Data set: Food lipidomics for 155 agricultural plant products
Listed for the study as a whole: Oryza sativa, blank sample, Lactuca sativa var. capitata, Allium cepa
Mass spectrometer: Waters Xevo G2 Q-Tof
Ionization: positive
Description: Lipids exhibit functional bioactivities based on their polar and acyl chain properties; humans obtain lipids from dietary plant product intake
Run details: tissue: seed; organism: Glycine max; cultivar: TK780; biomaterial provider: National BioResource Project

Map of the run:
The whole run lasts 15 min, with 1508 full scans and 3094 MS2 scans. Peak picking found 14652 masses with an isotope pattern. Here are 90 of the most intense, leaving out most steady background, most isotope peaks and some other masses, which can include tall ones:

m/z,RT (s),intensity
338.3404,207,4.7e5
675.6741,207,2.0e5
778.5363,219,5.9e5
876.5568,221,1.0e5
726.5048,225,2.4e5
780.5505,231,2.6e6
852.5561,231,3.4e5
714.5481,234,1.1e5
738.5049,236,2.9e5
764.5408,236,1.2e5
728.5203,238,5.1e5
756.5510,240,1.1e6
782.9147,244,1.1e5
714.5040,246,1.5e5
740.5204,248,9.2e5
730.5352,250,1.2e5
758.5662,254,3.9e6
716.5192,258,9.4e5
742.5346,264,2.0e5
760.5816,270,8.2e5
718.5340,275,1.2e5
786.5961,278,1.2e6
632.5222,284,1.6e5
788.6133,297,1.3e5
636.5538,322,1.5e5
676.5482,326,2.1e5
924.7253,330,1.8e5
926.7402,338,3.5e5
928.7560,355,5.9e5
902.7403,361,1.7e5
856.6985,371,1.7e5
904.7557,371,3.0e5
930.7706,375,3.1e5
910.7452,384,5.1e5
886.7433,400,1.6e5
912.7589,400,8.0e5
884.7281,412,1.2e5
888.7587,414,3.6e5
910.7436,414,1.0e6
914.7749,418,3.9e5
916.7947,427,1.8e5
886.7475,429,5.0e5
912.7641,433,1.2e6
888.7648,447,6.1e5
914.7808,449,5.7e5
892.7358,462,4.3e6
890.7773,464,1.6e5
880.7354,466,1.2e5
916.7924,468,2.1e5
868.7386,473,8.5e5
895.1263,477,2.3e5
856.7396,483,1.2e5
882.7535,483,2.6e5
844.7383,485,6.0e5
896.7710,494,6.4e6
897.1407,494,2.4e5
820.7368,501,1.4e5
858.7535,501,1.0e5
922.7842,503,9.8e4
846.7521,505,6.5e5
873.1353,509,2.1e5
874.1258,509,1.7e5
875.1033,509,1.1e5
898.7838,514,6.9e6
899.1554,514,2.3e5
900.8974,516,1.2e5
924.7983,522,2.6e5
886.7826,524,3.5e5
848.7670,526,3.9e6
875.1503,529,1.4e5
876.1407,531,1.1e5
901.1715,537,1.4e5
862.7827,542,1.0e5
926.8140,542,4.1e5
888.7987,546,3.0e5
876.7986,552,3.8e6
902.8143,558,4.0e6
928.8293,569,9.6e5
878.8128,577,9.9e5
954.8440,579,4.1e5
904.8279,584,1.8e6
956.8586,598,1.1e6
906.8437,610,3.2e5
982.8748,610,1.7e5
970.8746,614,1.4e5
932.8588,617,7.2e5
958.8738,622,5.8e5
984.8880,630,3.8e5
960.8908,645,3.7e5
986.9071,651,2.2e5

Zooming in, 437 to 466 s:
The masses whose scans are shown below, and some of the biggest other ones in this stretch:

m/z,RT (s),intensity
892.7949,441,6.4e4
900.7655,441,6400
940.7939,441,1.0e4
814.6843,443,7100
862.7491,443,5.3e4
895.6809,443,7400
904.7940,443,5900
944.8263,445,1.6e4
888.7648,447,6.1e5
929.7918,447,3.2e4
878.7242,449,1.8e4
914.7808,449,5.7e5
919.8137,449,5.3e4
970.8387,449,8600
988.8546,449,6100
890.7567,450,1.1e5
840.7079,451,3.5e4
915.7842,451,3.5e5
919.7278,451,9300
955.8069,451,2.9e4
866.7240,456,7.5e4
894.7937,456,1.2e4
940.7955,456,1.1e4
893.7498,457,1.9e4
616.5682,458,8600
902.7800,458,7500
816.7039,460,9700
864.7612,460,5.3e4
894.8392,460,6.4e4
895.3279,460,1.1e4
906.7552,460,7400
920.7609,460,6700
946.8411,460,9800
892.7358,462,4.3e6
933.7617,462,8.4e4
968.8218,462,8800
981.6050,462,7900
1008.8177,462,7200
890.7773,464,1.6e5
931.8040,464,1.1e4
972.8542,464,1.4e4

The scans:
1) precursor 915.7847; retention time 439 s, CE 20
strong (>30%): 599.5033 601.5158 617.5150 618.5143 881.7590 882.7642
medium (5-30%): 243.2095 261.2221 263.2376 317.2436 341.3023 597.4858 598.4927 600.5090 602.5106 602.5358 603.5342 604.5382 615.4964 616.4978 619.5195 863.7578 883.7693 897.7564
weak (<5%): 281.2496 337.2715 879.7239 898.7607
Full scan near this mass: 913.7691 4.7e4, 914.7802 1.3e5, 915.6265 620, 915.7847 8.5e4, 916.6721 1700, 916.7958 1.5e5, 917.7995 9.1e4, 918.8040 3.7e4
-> Ion formula probably C57H104NO7+.

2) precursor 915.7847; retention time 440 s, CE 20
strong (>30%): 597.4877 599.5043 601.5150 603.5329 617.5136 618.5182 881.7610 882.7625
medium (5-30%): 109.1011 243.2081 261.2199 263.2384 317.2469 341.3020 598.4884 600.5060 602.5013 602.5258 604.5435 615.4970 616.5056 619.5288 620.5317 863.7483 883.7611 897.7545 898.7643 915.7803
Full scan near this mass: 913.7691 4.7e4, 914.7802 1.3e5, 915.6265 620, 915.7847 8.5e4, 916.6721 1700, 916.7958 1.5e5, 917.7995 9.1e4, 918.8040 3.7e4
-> Ion formula probably C57H104NO7+.

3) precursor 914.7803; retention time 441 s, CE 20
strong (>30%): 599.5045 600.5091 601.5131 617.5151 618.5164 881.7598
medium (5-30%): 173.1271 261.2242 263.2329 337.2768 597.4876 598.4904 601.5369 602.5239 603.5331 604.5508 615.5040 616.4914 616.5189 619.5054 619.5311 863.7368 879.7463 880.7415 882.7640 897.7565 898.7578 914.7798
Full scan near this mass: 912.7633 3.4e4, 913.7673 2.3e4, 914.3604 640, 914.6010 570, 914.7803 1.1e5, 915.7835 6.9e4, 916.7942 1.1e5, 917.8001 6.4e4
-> Ion formula C57H104NO7+; adduct and structure open. (p = 1.00).
Assigned peaks: 914.7798 C57H104NO7+ precursor | 897.7565 C57H101O7+ loss of NH3 | 880.7415 C56H98NO6+ | 879.7463 C57H99O6+ loss of H2O + NH3 | 619.5311 C39H71O5+ | 617.5151 C39H69O5+ | 616.4914 C38H66NO5+ | 604.5508 C35H74NO6+ | 603.5331 C39H71O4+ | 602.5239 C39H70O4+• | 601.5369 C36H73O6+ | 600.5091 C39H68O4+• | 599.5045 C39H67O4+ | 597.4876 C39H65O4+

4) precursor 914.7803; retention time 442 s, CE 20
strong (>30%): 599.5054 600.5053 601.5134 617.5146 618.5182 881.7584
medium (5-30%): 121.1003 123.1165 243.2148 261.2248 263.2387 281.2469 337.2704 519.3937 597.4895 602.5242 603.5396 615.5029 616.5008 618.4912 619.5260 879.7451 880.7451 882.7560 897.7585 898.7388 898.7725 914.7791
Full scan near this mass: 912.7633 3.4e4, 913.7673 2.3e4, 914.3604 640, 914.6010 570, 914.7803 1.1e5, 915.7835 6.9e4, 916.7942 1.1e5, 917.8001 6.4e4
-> Ion formula C57H104NO7+; adduct and structure open. (p = 1.00).
Assigned peaks: 914.7791 C57H104NO7+ precursor | 897.7585 C57H101O7+ loss of NH3 | 882.7560 C56H100NO6+ loss of CH4O | 879.7451 C57H99O6+ loss of H2O + NH3 | 619.5260 C39H71O5+ | 617.5146 C39H69O5+ | 602.5242 C39H70O4+• | 599.5054 C39H67O4+ | 597.4895 C39H65O4+ | 281.2469 C18H33O2+ | 123.1165 C9H15+ | 121.1003 C9H13+

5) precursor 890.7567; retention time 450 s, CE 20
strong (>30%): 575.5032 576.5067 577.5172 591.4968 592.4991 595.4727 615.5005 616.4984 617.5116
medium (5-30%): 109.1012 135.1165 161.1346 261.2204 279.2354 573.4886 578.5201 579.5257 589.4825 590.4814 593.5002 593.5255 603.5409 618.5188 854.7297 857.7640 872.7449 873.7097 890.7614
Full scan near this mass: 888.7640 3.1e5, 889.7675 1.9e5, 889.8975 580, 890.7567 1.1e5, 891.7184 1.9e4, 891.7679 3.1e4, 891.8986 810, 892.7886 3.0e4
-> By mass alone: 135.1165 C10H15+, 109.1012 C8H13+. Formula: undetermined. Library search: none.

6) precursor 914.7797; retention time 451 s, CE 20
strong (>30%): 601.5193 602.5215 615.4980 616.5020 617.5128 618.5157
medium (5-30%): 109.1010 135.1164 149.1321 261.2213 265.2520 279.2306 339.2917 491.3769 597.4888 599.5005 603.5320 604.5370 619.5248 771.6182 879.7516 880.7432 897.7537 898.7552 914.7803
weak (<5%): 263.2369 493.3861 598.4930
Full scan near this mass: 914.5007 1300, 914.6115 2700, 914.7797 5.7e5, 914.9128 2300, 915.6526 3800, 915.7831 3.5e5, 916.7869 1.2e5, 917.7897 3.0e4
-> Ion formula probably C57H104NO7+.
Assigned peaks: 914.7803 C57H104NO7+ precursor | 898.7552 C56H100NO7+ loss of CH4 | 897.7537 C57H101O7+ loss of NH3 | 880.7432 C56H98NO6+ | 771.6182 C48H83O7+ | 617.5128 C39H69O5+ | 615.4980 C39H67O5+ | 603.5320 C39H71O4+ | 601.5193 C39H69O4+ | 599.5005 C39H67O4+ | 597.4888 C39H65O4+ | 279.2306 C18H31O2+ | 265.2520 C18H33O+ | 263.2369 C18H31O+ | 261.2213 C18H29O+ | 149.1321 C11H17+ | 135.1164 C10H15+ | 109.1010 C8H13+

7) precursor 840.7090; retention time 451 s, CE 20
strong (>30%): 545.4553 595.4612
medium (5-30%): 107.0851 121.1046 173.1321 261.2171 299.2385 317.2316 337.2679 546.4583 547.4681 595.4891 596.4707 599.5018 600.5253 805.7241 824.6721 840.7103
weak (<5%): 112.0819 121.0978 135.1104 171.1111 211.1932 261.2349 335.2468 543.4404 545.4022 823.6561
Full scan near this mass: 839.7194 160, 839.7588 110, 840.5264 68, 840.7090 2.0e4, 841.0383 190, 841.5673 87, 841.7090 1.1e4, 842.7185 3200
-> Ion formula probably C53H94NO6+. (p = 0.71).
Assigned peaks: 840.7103 C53H94NO6+ precursor | 824.6721 C52H90NO6+ loss of CH4 | 599.5018 C39H67O4+ | 596.4707 C38H62NO4+ | 595.4612 C38H61NO4+• | 545.4553 C35H61O4+ | 317.2316 C17H33O5+ | 299.2385 C21H31O+ | 173.1321 C13H17+ | 107.0851 C8H11+

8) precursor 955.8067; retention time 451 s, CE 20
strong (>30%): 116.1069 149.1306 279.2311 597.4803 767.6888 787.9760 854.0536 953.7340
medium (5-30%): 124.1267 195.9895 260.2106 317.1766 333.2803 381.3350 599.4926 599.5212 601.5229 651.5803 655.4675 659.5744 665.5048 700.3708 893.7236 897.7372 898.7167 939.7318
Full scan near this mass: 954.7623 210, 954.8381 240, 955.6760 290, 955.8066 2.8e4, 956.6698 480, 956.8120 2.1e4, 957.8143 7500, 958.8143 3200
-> Ion formula probably C59H107N2O7+. This ion alone may not settle the call. (p = 0.74).
Assigned peaks: 897.7372 C56H99NO7+• | 659.5744 C41H75N2O4+ | 651.5803 C43H75N2O2+ | 601.5229 C39H69O4+ | 599.5212 C36H71O6+ | 599.4926 C38H65NO4+• | 597.4803 C34H65N2O6+ | 381.3350 C24H45O3+ | 333.2803 C22H37O2+ | 317.1766 C19H25O4+ | 279.2311 C18H31O2+ | 116.1069 C6H14NO+

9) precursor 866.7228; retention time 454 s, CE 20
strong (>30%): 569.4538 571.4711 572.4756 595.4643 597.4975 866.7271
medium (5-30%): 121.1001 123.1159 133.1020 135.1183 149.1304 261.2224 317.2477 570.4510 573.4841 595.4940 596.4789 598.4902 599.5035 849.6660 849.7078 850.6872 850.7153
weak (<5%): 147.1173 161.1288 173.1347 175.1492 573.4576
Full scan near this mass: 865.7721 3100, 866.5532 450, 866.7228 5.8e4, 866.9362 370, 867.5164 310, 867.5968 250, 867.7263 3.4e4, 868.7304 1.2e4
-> Ion formula C55H96NO6+; adduct and structure open. (p = 0.97). Class: Glycerolipids.
Assigned peaks: 866.7271 C55H96NO6+ precursor | 850.6872 C54H92NO6+ loss of CH4 | 596.4789 C39H64O4+• | 595.4940 C36H67O6+ | 573.4841 C37H65O4+ | 571.4711 C37H63O4+ | 570.4510 C36H60NO4+ | 569.4538 C37H61O4+ | 317.2477 C21H33O2+ | 261.2224 C18H29O+ | 175.1492 C13H19+ | 147.1173 C11H15+ | 133.1020 C10H13+ | 123.1159 C9H15+

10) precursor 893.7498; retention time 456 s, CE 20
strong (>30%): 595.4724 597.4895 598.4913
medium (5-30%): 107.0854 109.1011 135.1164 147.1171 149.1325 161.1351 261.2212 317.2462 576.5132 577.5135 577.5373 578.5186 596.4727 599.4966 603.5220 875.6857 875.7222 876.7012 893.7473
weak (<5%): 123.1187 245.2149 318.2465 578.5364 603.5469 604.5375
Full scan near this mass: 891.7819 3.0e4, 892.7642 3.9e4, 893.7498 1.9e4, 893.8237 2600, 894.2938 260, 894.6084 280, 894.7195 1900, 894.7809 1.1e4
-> By mass alone: 149.1325 C11H17+, 147.1171 C11H15+, 135.1164 C10H15+, 109.1011 C8H13+, 107.0854 C8H11+. Formula: undetermined. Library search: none.

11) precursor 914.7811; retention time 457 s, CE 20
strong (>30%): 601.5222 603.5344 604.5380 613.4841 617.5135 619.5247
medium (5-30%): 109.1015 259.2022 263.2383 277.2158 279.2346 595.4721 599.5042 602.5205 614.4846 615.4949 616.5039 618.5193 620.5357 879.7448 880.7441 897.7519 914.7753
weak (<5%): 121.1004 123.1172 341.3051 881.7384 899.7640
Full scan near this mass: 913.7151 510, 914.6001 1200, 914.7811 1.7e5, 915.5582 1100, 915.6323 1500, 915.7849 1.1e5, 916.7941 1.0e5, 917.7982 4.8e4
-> Ion formula probably C57H104NO7+.
Assigned peaks: 914.7753 C57H104NO7+ precursor | 897.7519 C57H101O7+ loss of NH3 | 880.7441 C56H98NO6+ | 879.7448 C57H99O6+ loss of H2O + NH3 | 620.5357 C39H72O5+• | 617.5135 C39H69O5+ | 615.4949 C39H67O5+ | 613.4841 C39H65O5+ | 603.5344 C39H71O4+ | 601.5222 C39H69O4+ | 599.5042 C39H67O4+ | 341.3051 C21H41O3+ | 277.2158 C18H29O2+ | 263.2383 C18H31O+ | 123.1172 C9H15+ | 121.1004 C9H13+ | 109.1015 C8H13+

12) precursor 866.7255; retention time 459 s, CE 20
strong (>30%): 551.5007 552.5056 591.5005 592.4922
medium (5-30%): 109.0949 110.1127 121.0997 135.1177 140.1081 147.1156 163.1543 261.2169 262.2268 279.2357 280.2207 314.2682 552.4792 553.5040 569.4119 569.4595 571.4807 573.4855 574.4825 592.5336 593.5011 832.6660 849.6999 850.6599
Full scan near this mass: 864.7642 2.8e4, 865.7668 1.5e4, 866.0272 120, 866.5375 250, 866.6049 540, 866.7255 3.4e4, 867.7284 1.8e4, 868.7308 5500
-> Ion formula probably C55H96NO6+. This scan alone may not settle the call. (p = 0.86).
Assigned peaks: 849.6999 C55H93O6+ loss of NH3 | 593.5011 C36H67NO5+• | 592.5336 C37H70NO4+ | 592.4922 C36H66NO5+ | 591.5005 C37H67O5+ | 574.4825 C36H64NO4+ | 569.4595 C37H61O4+ | 552.4792 C37H62NO2+ | 551.5007 C35H67O4+ | 314.2682 C18H36NO3+ | 135.1177 C10H15+

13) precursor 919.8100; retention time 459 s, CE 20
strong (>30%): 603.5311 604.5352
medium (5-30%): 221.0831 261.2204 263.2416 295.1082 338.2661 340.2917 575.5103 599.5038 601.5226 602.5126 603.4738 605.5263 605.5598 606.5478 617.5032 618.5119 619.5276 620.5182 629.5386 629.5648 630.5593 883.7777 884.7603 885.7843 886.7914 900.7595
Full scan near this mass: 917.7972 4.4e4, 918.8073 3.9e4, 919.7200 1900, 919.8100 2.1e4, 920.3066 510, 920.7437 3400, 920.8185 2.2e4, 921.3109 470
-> Ion C61H107O5+, likely [M+H-H2O]+ of C61H108O6; structure open.

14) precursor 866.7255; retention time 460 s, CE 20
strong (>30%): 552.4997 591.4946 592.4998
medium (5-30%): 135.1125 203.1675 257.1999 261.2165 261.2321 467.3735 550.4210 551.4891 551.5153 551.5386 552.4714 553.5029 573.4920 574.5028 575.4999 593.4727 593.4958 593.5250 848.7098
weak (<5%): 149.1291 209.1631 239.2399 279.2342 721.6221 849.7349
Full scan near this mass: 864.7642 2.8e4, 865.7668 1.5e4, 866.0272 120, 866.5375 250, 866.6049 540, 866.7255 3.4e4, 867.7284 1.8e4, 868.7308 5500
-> Ion formula probably C55H96NO6+. This scan alone may not settle the call. (p = 0.87).
Assigned peaks: 848.7098 C55H94NO5+ loss of H2O | 593.4958 C40H65O3+ | 591.4946 C37H67O5+ | 575.4999 C37H67O4+ | 574.5028 C33H68NO6+ | 552.4997 C34H66NO4+ | 551.5386 C36H71O3+ | 551.5153 C39H67O+ | 550.4210 C33H58O6+• | 467.3735 C28H51O5+

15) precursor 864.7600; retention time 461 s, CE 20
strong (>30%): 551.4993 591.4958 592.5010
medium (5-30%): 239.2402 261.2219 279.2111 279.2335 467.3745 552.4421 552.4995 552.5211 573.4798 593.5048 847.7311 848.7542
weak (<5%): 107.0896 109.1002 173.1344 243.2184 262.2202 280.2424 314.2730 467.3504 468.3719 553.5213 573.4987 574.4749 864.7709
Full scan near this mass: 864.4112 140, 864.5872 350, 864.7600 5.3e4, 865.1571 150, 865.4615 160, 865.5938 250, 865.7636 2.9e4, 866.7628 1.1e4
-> Ion formula C53H102NO7+; adduct and structure open. (p = 0.93).
Assigned peaks: 864.7709 C53H102NO7+ precursor | 591.4958 C37H67O5+ | 552.4995 C34H66NO4+ | 467.3745 C28H51O5+ | 467.3504 C31H47O3+ | 279.2335 C18H31O2+ | 279.2111 C21H27+ | 261.2219 C18H29O+

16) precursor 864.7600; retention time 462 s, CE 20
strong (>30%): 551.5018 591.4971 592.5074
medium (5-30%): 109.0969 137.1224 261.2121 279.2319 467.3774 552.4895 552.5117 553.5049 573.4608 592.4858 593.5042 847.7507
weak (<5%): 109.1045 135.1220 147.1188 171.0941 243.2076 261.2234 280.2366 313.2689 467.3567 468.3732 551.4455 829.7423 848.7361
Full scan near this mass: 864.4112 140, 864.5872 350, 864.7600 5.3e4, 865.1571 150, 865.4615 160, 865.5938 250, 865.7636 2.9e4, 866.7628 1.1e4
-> Ion formula probably C53H102NO7+.
Assigned peaks: 592.5074 C37H68O5+• | 591.4971 C37H67O5+ | 551.5018 C35H67O4+ | 279.2319 C18H31O2+

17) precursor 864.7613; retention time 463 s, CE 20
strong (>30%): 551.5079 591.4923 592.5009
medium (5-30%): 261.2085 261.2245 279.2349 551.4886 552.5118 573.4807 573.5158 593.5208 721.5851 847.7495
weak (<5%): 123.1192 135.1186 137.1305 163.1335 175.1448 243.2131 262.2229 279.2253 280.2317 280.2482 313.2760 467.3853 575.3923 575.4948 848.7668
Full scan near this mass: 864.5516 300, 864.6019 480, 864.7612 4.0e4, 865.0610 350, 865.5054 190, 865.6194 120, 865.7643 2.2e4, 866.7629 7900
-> Ion formula probably C53H102NO7+. This scan alone may not settle the call.

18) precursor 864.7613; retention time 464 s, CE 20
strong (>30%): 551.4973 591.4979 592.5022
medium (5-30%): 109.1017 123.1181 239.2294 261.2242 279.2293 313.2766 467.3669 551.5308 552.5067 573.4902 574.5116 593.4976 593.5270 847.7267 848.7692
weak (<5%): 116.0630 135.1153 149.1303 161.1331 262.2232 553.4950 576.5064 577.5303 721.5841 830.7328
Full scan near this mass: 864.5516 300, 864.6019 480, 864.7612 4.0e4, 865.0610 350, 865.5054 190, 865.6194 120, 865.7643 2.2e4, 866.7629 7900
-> Ion formula probably C53H102NO7+. This scan alone may not settle the call.

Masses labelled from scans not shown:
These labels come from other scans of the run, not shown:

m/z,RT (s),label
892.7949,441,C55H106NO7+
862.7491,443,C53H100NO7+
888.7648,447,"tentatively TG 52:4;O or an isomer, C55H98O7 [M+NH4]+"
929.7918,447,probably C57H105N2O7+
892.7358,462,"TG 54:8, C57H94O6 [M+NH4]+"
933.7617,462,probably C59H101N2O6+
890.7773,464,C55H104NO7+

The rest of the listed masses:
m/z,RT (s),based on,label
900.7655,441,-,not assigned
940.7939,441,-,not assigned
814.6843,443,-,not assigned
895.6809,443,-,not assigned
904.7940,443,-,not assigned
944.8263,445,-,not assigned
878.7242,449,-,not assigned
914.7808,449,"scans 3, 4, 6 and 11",C57H104NO7+
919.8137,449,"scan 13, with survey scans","probably an isotope peak of 918.8099, and not the ion that its scan alone suggests"
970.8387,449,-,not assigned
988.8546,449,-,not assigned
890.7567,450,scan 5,not assigned
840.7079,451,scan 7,tentatively C53H94NO6+
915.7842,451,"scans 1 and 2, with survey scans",probably an isotope peak of 914.7808
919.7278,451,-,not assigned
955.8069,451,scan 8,tentatively C59H107N2O7+
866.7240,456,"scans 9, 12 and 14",C55H96NO6+
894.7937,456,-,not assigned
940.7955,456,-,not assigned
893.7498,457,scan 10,not assigned
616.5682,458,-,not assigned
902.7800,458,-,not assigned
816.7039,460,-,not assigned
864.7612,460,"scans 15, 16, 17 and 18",C53H102NO7+
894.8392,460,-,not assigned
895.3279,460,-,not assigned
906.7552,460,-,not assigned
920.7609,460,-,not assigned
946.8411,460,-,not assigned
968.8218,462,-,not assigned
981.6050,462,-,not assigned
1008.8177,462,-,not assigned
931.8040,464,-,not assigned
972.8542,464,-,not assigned